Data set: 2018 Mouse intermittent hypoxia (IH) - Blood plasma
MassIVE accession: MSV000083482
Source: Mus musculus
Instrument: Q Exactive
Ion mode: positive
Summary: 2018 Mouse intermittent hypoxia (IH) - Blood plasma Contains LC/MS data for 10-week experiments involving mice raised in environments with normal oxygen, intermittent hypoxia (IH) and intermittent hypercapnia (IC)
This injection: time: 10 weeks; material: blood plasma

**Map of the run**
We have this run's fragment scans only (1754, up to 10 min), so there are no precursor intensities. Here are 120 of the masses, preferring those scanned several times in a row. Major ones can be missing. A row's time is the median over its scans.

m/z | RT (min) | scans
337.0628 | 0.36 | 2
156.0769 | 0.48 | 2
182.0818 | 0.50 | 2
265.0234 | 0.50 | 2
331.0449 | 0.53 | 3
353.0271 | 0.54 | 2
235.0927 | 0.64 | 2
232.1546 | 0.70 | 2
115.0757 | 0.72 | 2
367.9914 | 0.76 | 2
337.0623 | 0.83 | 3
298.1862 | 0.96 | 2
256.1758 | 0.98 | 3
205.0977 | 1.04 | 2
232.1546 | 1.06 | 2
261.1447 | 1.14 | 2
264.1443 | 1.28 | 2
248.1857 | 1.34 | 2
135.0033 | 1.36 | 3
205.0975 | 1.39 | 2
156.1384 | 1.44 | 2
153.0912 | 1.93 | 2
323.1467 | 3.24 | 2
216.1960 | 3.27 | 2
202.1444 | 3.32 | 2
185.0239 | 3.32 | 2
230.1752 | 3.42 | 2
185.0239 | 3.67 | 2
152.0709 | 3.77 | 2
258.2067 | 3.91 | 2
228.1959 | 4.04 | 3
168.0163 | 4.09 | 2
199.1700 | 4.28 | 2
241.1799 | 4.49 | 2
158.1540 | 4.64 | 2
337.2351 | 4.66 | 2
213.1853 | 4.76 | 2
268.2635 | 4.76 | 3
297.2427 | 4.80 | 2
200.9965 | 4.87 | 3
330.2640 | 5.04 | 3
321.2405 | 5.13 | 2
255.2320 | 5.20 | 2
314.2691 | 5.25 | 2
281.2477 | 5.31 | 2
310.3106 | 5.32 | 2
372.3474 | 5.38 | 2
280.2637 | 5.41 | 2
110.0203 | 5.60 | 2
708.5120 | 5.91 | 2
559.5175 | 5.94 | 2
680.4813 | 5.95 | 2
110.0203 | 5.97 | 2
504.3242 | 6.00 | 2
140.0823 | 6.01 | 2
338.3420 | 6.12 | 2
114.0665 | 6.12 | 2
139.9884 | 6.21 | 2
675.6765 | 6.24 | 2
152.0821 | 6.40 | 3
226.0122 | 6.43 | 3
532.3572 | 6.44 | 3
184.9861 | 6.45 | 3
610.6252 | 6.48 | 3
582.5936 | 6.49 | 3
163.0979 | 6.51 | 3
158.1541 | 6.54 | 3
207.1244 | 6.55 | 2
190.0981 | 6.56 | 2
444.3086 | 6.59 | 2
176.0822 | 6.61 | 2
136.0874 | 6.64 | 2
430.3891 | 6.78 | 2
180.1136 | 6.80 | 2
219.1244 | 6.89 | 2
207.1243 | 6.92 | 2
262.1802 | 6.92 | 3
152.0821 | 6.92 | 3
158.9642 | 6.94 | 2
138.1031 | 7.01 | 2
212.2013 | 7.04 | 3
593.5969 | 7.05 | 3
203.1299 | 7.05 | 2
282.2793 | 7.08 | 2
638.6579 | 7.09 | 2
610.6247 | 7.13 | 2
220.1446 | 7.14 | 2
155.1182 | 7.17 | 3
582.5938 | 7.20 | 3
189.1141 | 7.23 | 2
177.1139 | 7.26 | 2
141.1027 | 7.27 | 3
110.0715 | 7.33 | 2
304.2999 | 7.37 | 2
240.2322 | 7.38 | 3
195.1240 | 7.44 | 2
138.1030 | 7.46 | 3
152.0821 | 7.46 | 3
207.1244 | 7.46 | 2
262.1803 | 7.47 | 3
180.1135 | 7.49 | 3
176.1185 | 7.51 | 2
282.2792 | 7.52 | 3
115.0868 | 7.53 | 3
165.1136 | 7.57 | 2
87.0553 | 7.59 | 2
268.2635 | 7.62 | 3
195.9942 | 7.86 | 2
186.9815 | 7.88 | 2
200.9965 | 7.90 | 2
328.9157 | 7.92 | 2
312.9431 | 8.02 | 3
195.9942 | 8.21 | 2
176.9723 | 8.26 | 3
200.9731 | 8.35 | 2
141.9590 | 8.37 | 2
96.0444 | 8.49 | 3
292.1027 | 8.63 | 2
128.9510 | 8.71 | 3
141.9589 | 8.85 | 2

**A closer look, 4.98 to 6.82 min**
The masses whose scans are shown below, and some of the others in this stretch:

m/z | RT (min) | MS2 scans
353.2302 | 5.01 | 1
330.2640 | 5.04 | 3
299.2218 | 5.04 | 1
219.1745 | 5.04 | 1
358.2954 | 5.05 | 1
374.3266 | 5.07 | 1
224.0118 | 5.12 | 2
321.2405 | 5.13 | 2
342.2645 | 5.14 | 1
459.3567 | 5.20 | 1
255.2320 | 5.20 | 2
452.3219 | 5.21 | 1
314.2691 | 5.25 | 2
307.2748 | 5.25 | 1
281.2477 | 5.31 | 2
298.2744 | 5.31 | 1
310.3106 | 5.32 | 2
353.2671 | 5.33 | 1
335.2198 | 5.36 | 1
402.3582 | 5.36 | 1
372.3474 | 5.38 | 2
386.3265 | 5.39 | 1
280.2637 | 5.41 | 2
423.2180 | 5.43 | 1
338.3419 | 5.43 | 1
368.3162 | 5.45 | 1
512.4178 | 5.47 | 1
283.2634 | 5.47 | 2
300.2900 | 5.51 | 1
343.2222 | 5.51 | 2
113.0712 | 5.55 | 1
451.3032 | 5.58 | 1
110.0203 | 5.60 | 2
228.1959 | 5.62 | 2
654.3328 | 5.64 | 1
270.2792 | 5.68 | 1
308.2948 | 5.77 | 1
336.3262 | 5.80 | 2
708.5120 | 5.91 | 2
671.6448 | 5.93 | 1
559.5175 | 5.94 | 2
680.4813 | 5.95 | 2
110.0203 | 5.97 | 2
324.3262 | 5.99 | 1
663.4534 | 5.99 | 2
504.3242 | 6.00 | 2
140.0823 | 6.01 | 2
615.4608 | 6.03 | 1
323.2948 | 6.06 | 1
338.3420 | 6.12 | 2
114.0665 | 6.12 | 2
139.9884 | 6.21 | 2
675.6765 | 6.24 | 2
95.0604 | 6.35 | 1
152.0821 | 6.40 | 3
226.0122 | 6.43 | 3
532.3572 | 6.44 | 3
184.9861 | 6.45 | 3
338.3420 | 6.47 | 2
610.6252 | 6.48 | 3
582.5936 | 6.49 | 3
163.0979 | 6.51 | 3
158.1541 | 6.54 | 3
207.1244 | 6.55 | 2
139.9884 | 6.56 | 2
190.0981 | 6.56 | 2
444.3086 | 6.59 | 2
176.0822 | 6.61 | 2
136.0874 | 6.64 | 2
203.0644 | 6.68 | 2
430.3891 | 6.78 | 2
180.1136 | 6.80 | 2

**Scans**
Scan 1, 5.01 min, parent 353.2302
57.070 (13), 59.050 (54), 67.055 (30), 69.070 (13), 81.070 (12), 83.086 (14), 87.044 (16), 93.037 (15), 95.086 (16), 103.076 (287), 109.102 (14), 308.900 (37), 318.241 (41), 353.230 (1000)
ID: Ion C18H34NaO5+, likely [M+Na]+ of C18H34O5; structure open. Estimated probability 0.79.
Peak formulas, by exact mass: 57.070 C4H9+; 59.050 C3H7O+; 67.055 C5H7+; 69.070 C5H9+; 81.070 C6H9+; 83.086 C6H11+; 87.044 C4H7O2+; 95.086 C7H11+; 103.076 C5H11O2+; 109.102 C8H13+; 353.230 C18H34NaO5+ precursor

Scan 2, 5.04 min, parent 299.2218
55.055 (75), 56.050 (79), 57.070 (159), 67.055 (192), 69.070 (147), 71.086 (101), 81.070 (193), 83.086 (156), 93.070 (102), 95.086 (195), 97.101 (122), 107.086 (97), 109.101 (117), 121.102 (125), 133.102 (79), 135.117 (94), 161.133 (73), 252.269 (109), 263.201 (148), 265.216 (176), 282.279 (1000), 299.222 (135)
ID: Tentative composition C17H31O4+. Estimated probability 0.79.
Peak formulas, by exact mass: 55.055 C4H7+; 57.070 C4H9+; 67.055 C5H7+; 69.070 C5H9+; 71.086 C5H11+; 81.070 C6H9+; 83.086 C6H11+; 93.070 C7H9+; 95.086 C7H11+; 97.101 C7H13+; 107.086 C8H11+; 109.101 C8H13+; 121.102 C9H13+; 133.102 C10H13+; 135.117 C10H15+; 161.133 C12H17+; 263.201 C17H27O2+; 299.222 C17H31O4+ precursor

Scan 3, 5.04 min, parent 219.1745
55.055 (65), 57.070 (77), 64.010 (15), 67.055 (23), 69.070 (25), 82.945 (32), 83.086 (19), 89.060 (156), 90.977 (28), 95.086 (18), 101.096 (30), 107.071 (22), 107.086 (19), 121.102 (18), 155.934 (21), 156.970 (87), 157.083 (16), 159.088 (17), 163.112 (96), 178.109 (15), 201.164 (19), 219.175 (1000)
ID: The ion is C15H23O+. Estimated probability 1.00.
Peak formulas, by exact mass: 55.055 C4H7+; 57.070 C4H9+; 67.055 C5H7+; 69.070 C5H9+; 83.086 C6H11+; 95.086 C7H11+; 101.096 C6H13O+; 107.086 C8H11+; 121.102 C9H13+; 163.112 C11H15O+; 201.164 C15H21+; 219.175 C15H23O+ precursor

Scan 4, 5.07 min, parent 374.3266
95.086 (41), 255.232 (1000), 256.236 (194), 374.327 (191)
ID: [M]+ of C21H44NO4; probably bis(2-hydroxyethyl)-methyl-(2-tetradecanoyloxyethyl)azanium, CCCCCCCCCCCCCC(=O)OCC[N+](C)(CCO)CCO or a near isomer. Estimated probability 0.73.
Peak formulas, by exact mass: 95.086 C7H11+; 255.232 C16H31O2+; 374.327 C21H44NO4+ precursor

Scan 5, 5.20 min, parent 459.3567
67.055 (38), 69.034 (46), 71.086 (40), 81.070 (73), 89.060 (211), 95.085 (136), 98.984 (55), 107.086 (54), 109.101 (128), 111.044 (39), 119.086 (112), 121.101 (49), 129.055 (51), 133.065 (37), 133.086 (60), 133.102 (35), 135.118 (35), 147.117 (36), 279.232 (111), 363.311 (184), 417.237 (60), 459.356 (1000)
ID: Low-mass fragments fit 147.117 C11H15+, 135.118 C10H15+, 133.102 C10H13+, 133.086 C6H13O3+, 129.055 C6H9O3+, 121.101 C9H13+, 119.086 C9H11+, 111.044 C6H7O2+, 109.101 C8H13+, 107.086 C8H11+, 95.085 C7H11+, 89.060 C4H9O2+, 81.070 C6H9+, 71.086 C5H11+, 69.034 C4H5O+, 67.055 C5H7+.

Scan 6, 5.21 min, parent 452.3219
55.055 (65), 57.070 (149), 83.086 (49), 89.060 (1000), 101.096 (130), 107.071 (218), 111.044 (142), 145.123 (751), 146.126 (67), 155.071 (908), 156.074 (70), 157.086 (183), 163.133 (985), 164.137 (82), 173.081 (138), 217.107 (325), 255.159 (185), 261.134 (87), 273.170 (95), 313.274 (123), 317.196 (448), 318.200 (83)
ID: Likely Bis[2-(2-butoxyethoxy)ethyl] hexandioate, CCCCOCCOCCOC(=O)CCCCC(=O)OCCOCCOCCCC (C22H42O8, [M+NH4]+). Estimated probability 0.70.
Peak formulas, by exact mass: 55.055 C4H7+; 57.070 C4H9+ (*CCCC); 83.086 C6H11+; 89.060 C4H9O2+; 101.096 C6H13O+ (*CCOCCCC); 107.071 C4H11O3+; 111.044 C6H7O2+; 145.123 C8H17O2+ (*CCOCCOCCCC); 155.071 C8H11O3+; 157.086 C8H13O3+; 163.133 C8H19O3+ (*OCCOCCOCCCC); 173.081 C8H13O4+; 217.107 C10H17O5+; 313.274 C19H37O3+
Ranked candidates for C22H42O8 [M+NH4]+: Bis[2-(2-butoxyethoxy)ethyl] hexandioate, CCCCOCCOCCOC(=O)CCCCC(=O)OCCOCCOCCCC: 0.70; bis[2-(2-butoxyethoxy)ethyl] 2-propylpropanedioate, CCCCOCCOCCOC(=O)C(CCC)C(=O)OCCOCCOCCCC: 0.03; something else: 0.27

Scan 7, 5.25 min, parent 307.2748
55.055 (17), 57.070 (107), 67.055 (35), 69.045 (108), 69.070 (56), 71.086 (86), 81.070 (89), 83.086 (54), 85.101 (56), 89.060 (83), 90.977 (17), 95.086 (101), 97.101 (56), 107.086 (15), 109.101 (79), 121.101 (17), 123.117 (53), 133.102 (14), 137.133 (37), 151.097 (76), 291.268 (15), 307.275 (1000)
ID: Tentative composition C19H35N2O+. Estimated probability 0.88.
Peak formulas, by exact mass: 55.055 C4H7+; 57.070 C4H9+; 67.055 C5H7+; 69.045 C3H5N2+; 69.070 C5H9+; 71.086 C5H11+; 81.070 C6H9+; 83.086 C6H11+; 85.101 C6H13+; 95.086 C7H11+; 97.101 C7H13+; 107.086 C8H11+; 109.101 C8H13+; 121.101 C9H13+; 123.117 C9H15+; 133.102 C10H13+; 137.133 C10H17+; 307.275 C19H35N2O+ precursor

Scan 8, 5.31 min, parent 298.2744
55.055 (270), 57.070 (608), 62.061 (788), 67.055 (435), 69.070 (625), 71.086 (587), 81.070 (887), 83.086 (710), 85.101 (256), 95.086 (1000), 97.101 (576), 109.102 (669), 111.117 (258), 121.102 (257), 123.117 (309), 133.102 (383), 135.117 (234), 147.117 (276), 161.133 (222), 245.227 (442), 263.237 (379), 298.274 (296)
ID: [M+H]+ of NAE 16:1, C18H35NO2 (rule-based lipid annotation).
Peak formulas, by exact mass: 55.055 C4H7+; 57.070 C4H9+; 62.061 C2H8NO+; 67.055 C5H7+; 69.070 C5H9+; 71.086 C5H11+; 81.070 C6H9+; 83.086 C6H11+; 85.101 C6H13+; 95.086 C7H11+; 97.101 C7H13+; 109.102 C8H13+; 111.117 C8H15+; 121.102 C9H13+; 123.117 C9H15+; 133.102 C10H13+; 135.117 C10H15+; 147.117 C11H15+; 161.133 C12H17+; 245.227 C18H29+; 263.237 C18H31O+; 298.274 C18H36NO2+ precursor

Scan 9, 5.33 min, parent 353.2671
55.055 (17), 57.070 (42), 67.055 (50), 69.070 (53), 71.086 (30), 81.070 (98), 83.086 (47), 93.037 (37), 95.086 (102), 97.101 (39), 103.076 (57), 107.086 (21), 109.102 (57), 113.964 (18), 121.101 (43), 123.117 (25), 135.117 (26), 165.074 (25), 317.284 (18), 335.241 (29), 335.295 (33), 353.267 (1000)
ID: Ion C19H38NaO4+, likely [M+Na]+ of C19H38O4; structure open. Another ion of the same compound would help confirm this. Estimated probability 0.92.
Peak formulas, by exact mass: 55.055 C4H7+; 57.070 C4H9+; 67.055 C5H7+; 69.070 C5H9+; 71.086 C5H11+; 81.070 C6H9+; 83.086 C6H11+; 95.086 C7H11+; 97.101 C7H13+; 103.076 C5H11O2+; 107.086 C8H11+; 109.102 C8H13+; 121.101 C9H13+; 123.117 C9H15+; 135.117 C10H15+; 353.267 C19H38NaO4+ precursor

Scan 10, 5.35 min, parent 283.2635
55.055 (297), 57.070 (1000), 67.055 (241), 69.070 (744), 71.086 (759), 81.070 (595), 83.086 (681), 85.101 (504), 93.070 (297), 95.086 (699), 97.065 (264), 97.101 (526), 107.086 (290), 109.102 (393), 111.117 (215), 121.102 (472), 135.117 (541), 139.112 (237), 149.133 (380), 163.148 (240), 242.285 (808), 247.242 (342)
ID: The ion is C18H35O2+. Estimated probability 1.00. Likely class: Fatty Acyls.
Peak formulas, by exact mass: 55.055 C4H7+; 57.070 C4H9+; 67.055 C5H7+; 69.070 C5H9+; 71.086 C5H11+; 81.070 C6H9+; 83.086 C6H11+; 85.101 C6H13+; 93.070 C7H9+; 95.086 C7H11+; 97.065 C6H9O+; 97.101 C7H13+; 107.086 C8H11+; 109.102 C8H13+; 111.117 C8H15+; 121.102 C9H13+; 135.117 C10H15+; 139.112 C9H15O+; 149.133 C11H17+; 247.242 C18H31+

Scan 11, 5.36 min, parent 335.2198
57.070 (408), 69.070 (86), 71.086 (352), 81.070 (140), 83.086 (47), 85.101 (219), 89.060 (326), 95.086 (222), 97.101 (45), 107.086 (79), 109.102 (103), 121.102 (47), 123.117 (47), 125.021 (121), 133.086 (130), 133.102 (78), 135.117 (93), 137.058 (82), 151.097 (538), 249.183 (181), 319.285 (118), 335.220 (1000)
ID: Ion C18H32NaO4+, likely [M+Na]+ of C18H32O4; structure open. A better scan would help confirm this. Estimated probability 0.72.
Peak formulas, by exact mass: 57.070 C4H9+; 69.070 C5H9+; 71.086 C5H11+; 81.070 C6H9+; 83.086 C6H11+; 85.101 C6H13+; 95.086 C7H11+; 97.101 C7H13+; 107.086 C8H11+; 109.102 C8H13+; 121.102 C9H13+; 123.117 C9H15+; 125.021 C4H6NaO3+; 133.102 C10H13+; 135.117 C10H15+; 137.058 C6H10NaO2+; 151.097 C6H15O4+; 249.183 C14H26NaO2+; 335.220 C18H32NaO4+ precursor

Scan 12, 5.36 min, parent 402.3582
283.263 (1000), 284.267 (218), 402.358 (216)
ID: Tentatively 2-hexadecanoyloxyethyl-bis(2-hydroxyethyl)-methylazanium, CCCCCCCCCCCCCCCC(=O)OCC[N+](C)(CCO)CCO or a related isomer (C23H48NO4, [M]+). Estimated probability 0.70.
Peak formulas, by exact mass: 283.263 C18H35O2+; 402.358 C23H48NO4+ precursor

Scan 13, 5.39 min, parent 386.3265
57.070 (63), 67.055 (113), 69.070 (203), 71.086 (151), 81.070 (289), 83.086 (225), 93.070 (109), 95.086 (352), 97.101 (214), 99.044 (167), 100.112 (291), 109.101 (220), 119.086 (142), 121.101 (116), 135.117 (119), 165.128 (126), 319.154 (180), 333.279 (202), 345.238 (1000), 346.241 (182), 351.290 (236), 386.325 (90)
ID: The ion is C22H44NO4+. A better scan would help confirm this. Estimated probability 0.96.
Peak formulas, by exact mass: 57.070 C4H9+; 67.055 C5H7+; 69.070 C5H9+; 71.086 C5H11+; 81.070 C6H9+; 83.086 C6H11+; 93.070 C7H9+; 95.086 C7H11+; 97.101 C7H13+; 99.044 C5H7O2+; 109.101 C8H13+; 119.086 C9H11+; 121.101 C9H13+; 135.117 C10H15+; 165.128 C11H17O+; 333.279 C22H37O2+; 351.290 C22H39O3+; 386.325 C22H44NO4+ precursor

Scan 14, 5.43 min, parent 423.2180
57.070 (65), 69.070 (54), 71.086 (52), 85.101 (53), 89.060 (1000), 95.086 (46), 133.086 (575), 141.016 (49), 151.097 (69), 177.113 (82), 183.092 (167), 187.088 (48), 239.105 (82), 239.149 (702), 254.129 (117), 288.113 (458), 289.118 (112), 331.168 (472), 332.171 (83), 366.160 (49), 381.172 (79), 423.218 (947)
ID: Low-mass fragments fit 151.097 C6H15O4+, 133.086 C6H13O3+, 89.060 C4H9O2+, 85.101 C6H13+, 71.086 C5H11+, 69.070 C5H9+, 57.070 C4H9+.

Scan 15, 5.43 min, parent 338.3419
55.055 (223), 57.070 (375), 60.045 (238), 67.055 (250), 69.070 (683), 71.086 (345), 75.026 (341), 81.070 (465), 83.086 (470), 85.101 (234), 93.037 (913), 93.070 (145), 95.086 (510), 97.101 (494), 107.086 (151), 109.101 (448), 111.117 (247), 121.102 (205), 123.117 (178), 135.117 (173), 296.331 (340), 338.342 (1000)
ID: The ion is C22H44NO+. Estimated probability 1.00.
Peak formulas, by exact mass: 55.055 C4H7+; 57.070 C4H9+; 60.045 C2H6NO+; 67.055 C5H7+; 69.070 C5H9+; 71.086 C5H11+; 81.070 C6H9+; 83.086 C6H11+; 85.101 C6H13+; 93.070 C7H9+; 95.086 C7H11+; 97.101 C7H13+; 107.086 C8H11+; 109.101 C8H13+; 111.117 C8H15+; 121.102 C9H13+; 123.117 C9H15+; 135.117 C10H15+; 296.331 C20H42N+; 338.342 C22H44NO+ precursor

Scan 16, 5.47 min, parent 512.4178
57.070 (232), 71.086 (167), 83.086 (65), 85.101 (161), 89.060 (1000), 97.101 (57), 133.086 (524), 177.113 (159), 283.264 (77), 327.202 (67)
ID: Tentatively Dodecylheptaglycol, CCCCCCCCCCCCOCCOCCOCCOCCOCCOCCOCCO or a related isomer (C26H54O8, [M+NH4]+). Estimated probability 0.53.
Peak formulas, by exact mass: 57.070 C4H9+; 71.086 C5H11+; 83.086 C6H11+; 85.101 C6H13+; 89.060 C4H9O2+; 97.101 C7H13+; 133.086 C6H13O3+; 177.113 C8H17O4+; 327.202 C14H31O8+

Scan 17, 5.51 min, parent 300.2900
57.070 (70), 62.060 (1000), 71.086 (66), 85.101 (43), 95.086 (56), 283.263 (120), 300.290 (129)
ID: [M+H]+, C18H37NO2, O=C(CCCCCCCCCCCCCCC)NCCO, Palmitoylethanolamide [level 2] Chain, branch and double-bond positions are not determined.
Peak formulas, by exact mass: 57.070 C4H9+; 62.060 C2H8NO+; 71.086 C5H11+; 85.101 C6H13+; 95.086 C7H11+; 283.263 C18H35O2+; 300.290 C18H38NO2+ precursor

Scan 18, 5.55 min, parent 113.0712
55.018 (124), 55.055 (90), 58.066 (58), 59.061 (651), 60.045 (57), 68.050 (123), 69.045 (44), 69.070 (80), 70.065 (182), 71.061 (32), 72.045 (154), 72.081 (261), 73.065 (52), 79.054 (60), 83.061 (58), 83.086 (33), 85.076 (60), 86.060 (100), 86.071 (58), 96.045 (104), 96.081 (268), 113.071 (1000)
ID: Ion C5H9N2O+, likely [M+H]+ of C5H8N2O; structure open. Estimated probability 0.79.
Peak formulas, by exact mass: 55.018 C3H3O+; 55.055 C4H7+; 58.066 C3H8N+; 59.061 C2H7N2+; 60.045 C2H6NO+; 68.050 C4H6N+; 69.045 C3H5N2+; 70.065 C4H8N+; 71.061 C3H7N2+; 72.045 C3H6NO+; 73.065 C4H9O+; 83.061 C4H7N2+; 85.076 C4H9N2+; 86.060 C4H8NO+; 96.045 C5H6NO+; 113.071 C5H9N2O+ precursor
Ranked candidates for C5H8N2O [M+H]+: 2-methyl-4,5-dihydro-1H-pyrimidin-6-one, CC1=NCCC(=O)N1: 0.18; N-(1-aminoethylidene)prop-2-enamide, C=CC(=O)N=C(C)N: 0.04; 6-Methyl-2,3,4,5-tetrahydropyridazin-3-one, CC1=NNC(=O)CC1: 0.04; something else: 0.74

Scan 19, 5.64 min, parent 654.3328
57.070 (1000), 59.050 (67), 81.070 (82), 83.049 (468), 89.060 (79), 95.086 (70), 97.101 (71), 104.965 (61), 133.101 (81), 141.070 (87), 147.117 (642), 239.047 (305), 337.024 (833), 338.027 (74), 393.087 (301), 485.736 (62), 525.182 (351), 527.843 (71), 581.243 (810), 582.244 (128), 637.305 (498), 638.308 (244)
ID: Tentative composition C33H54NO8P2+. Estimated probability 0.79.
Peak formulas, by exact mass: 57.070 C4H9+; 59.050 C3H7O+; 81.070 C6H9+; 83.049 C5H7O+; 95.086 C7H11+; 97.101 C7H13+; 133.101 C10H13+; 141.070 C11H9+; 147.117 C11H15+; 239.047 C11H12O4P+; 337.024 C11H15O8P2+; 393.087 C15H23O8P2+; 525.182 C25H35O8P2+; 581.243 C29H43O8P2+; 637.305 C33H51O8P2+
Ranked candidates for C33H50O8P2 [M+NH4]+: CC(C)(C)c1ccc(OP2(=O)OCC3(CO2)COP(=O)(Oc2ccc(C(C)(C)C)cc2C(C)(C)C)OC3)c(C(C)(C)C)c1: 0.51; something else: 0.49

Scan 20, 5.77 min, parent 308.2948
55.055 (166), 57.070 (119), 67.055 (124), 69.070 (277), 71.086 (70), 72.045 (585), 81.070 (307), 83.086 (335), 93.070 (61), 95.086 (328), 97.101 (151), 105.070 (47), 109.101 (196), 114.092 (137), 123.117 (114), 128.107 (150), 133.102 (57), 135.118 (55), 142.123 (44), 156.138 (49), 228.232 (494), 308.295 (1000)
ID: Tentatively the lipid FA 18:2 amide of dimethylamine (C20H37NO, [M+H]+). Estimated probability 0.54.
Peak formulas, by exact mass: 55.055 C4H7+; 57.070 C4H9+; 67.055 C5H7+; 69.070 C5H9+; 71.086 C5H11+; 72.045 C3H6NO+; 81.070 C6H9+; 83.086 C6H11+; 93.070 C7H9+; 95.086 C7H11+; 97.101 C7H13+; 105.070 C8H9+; 109.101 C8H13+; 114.092 C6H12NO+; 123.117 C9H15+; 128.107 C7H14NO+; 133.102 C10H13+; 135.118 C10H15+; 142.123 C8H16NO+; 156.138 C9H18NO+; 228.232 C14H30NO+; 308.295 C20H38NO+ precursor

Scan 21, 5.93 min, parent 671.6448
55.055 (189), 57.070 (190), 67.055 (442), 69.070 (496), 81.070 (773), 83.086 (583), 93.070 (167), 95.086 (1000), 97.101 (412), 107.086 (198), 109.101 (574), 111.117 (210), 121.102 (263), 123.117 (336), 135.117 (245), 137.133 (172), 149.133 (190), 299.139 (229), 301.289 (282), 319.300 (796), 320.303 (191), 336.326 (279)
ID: Tentatively the lipid FA 22:2 amide (C22H41NO, [2M+H]+). Another ion of the same compound would help confirm this. Estimated probability 0.53.
Peak formulas, by exact mass: 55.055 C4H7+; 57.070 C4H9+; 67.055 C5H7+; 69.070 C5H9+; 81.070 C6H9+; 83.086 C6H11+; 93.070 C7H9+; 95.086 C7H11+; 97.101 C7H13+; 107.086 C8H11+; 109.101 C8H13+; 111.117 C8H15+; 121.102 C9H13+; 123.117 C9H15+; 135.117 C10H15+; 137.133 C10H17+; 149.133 C11H17+; 301.289 C22H37+; 319.300 C22H39O+; 336.326 C22H42NO+

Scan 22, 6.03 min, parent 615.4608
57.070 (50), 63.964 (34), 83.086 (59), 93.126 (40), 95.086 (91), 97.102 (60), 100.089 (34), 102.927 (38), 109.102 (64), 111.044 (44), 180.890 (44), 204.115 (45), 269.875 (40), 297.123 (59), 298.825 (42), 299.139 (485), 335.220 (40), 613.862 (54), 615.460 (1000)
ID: Low-mass fragments fit 111.044 C6H7O2+, 109.102 C8H13+, 97.102 C7H13+, 95.086 C7H11+, 83.086 C6H11+, 57.070 C4H9+.

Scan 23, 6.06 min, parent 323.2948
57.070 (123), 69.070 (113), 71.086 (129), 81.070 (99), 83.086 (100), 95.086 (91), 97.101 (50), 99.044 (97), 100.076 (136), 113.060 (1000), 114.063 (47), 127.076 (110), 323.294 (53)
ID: Ion C21H39O2+, likely [M+H]+ of C21H38O2; structure open. Estimated probability 0.82.
Peak formulas, by exact mass: 57.070 C4H9+; 69.070 C5H9+; 71.086 C5H11+; 81.070 C6H9+; 83.086 C6H11+; 95.086 C7H11+; 97.101 C7H13+; 99.044 C5H7O2+; 113.060 C6H9O2+; 127.076 C7H11O2+; 323.294 C21H39O2+ precursor

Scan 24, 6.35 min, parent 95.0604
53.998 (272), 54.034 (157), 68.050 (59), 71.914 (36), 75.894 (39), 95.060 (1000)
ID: The ion is C5H7N2+.

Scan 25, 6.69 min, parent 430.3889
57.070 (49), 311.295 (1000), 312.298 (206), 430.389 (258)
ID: Tentatively bis(2-hydroxyethyl)-methyl-(2-octadecanoyloxyethyl)azanium, CCCCCCCCCCCCCCCCCC(=O)OCC[N+](C)(CCO)CCO or a related isomer (C25H52NO4, [M]+). Estimated probability 0.59.
Peak formulas, by exact mass: 57.070 C4H9+; 311.295 C20H39O2+; 430.389 C25H52NO4+ precursor

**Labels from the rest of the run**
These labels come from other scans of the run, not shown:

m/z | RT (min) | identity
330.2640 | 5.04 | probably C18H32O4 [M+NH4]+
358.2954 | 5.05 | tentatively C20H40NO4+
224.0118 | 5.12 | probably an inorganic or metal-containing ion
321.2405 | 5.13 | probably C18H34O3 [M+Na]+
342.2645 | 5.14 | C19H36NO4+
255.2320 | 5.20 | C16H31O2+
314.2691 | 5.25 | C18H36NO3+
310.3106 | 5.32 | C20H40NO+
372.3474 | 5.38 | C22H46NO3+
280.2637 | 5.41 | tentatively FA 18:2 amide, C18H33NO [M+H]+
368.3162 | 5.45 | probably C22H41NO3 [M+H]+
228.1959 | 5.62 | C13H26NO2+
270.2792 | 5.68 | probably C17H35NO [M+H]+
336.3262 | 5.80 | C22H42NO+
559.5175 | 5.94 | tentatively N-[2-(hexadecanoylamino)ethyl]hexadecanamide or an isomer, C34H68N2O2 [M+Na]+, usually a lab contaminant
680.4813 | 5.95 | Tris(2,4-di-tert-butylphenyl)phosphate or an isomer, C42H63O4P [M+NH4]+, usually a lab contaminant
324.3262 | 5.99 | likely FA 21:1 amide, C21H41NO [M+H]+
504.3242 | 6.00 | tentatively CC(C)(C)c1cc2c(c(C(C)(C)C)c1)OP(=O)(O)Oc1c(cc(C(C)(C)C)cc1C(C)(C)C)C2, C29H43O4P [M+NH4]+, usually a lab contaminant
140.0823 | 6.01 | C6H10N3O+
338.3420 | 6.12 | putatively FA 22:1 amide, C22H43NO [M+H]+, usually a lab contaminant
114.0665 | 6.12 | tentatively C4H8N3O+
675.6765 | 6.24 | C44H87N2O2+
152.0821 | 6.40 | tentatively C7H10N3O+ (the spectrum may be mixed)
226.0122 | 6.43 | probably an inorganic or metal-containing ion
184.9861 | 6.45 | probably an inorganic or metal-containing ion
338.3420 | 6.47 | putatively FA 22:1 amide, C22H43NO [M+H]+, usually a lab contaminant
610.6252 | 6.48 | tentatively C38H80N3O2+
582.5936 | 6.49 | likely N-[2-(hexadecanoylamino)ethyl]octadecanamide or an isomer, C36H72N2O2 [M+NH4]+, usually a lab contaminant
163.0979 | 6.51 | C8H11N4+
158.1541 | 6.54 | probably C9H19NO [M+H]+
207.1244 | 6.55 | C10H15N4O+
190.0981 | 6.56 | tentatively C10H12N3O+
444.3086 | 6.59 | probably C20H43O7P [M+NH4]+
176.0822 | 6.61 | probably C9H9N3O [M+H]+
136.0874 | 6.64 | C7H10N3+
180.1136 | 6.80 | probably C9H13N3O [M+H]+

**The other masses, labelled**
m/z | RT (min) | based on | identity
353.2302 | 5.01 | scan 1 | probably C18H34O5 [M+Na]+
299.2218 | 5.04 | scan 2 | tentatively C17H31O4+
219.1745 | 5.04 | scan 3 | C15H23O+
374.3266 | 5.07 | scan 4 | likely bis(2-hydroxyethyl)-methyl-(2-tetradecanoyloxyethyl)azanium or an isomer, C21H44NO4 [M]+, usually a lab contaminant
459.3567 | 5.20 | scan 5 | unknown
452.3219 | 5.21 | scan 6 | likely Bis[2-(2-butoxyethoxy)ethyl] hexandioate, C22H42O8 [M+NH4]+, usually a lab contaminant
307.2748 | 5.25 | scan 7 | tentatively C19H35N2O+
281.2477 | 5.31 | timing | probably [M+H-NH3]+ of the molecule that gives 298.2744 (NAE 16:1)
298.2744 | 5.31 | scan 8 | NAE 16:1, C18H35NO2 [M+H]+
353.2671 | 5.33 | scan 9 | probably C19H38O4 [M+Na]+
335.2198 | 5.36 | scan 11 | probably C18H32O4 [M+Na]+
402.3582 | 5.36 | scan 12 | tentatively 2-hexadecanoyloxyethyl-bis(2-hydroxyethyl)-methylazanium or an isomer, C23H48NO4 [M]+, usually a lab contaminant
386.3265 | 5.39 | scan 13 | probably C22H44NO4+
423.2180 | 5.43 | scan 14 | unknown
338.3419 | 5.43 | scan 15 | C22H44NO+
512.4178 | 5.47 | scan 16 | tentatively Dodecylheptaglycol or an isomer, C26H54O8 [M+NH4]+, usually a lab contaminant
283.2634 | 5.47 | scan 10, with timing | probably [M+H-NH3]+ of the molecule that gives 300.2900 (putatively Palmitoylethanolamide or an isomer)
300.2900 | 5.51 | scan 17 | putatively Palmitoylethanolamide or an isomer, C18H37NO2 [M+H]+
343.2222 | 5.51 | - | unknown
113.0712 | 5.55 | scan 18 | probably C5H8N2O [M+H]+
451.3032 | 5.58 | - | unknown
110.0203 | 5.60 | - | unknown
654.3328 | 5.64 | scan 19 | tentatively C33H54NO8P2+
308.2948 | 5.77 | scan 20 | tentatively FA 18:2 amide of dimethylamine, C20H37NO [M+H]+
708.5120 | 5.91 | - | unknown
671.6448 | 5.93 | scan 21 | tentatively FA 22:2 amide, C22H41NO [2M+H]+, usually a lab contaminant
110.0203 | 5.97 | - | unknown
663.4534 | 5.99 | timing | probably [M+H]+ of the molecule that gives 680.4813 (Tris(2,4-di-tert-butylphenyl)phosphate or an isomer), usually a lab contaminant
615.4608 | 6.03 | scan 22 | unknown
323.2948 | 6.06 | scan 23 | probably C21H38O2 [M+H]+
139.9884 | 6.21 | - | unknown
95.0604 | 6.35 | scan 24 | probably C5H7N2+
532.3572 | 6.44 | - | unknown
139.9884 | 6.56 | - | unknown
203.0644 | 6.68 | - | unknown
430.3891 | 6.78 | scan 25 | tentatively bis(2-hydroxyethyl)-methyl-(2-octadecanoyloxyethyl)azanium or an isomer, C25H52NO4 [M]+, usually a lab contaminant

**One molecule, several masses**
- At 5.31 min, 2 masses probably come from one molecule, NAE 16:1 (C18H35NO2): 298.2744 [M+H]+ and 281.2477 [M+H-NH3]+.
- At 5.51 min, 2 masses probably come from one molecule, putatively Palmitoylethanolamide or an isomer (C18H37NO2): 300.2900 [M+H]+ and 283.2634 [M+H-NH3]+.
- At 5.95 min, 2 masses probably come from one molecule, Tris(2,4-di-tert-butylphenyl)phosphate or an isomer (C42H63O4P), usually a lab contaminant: 680.4813 [M+NH4]+ and 663.4534 [M+H]+.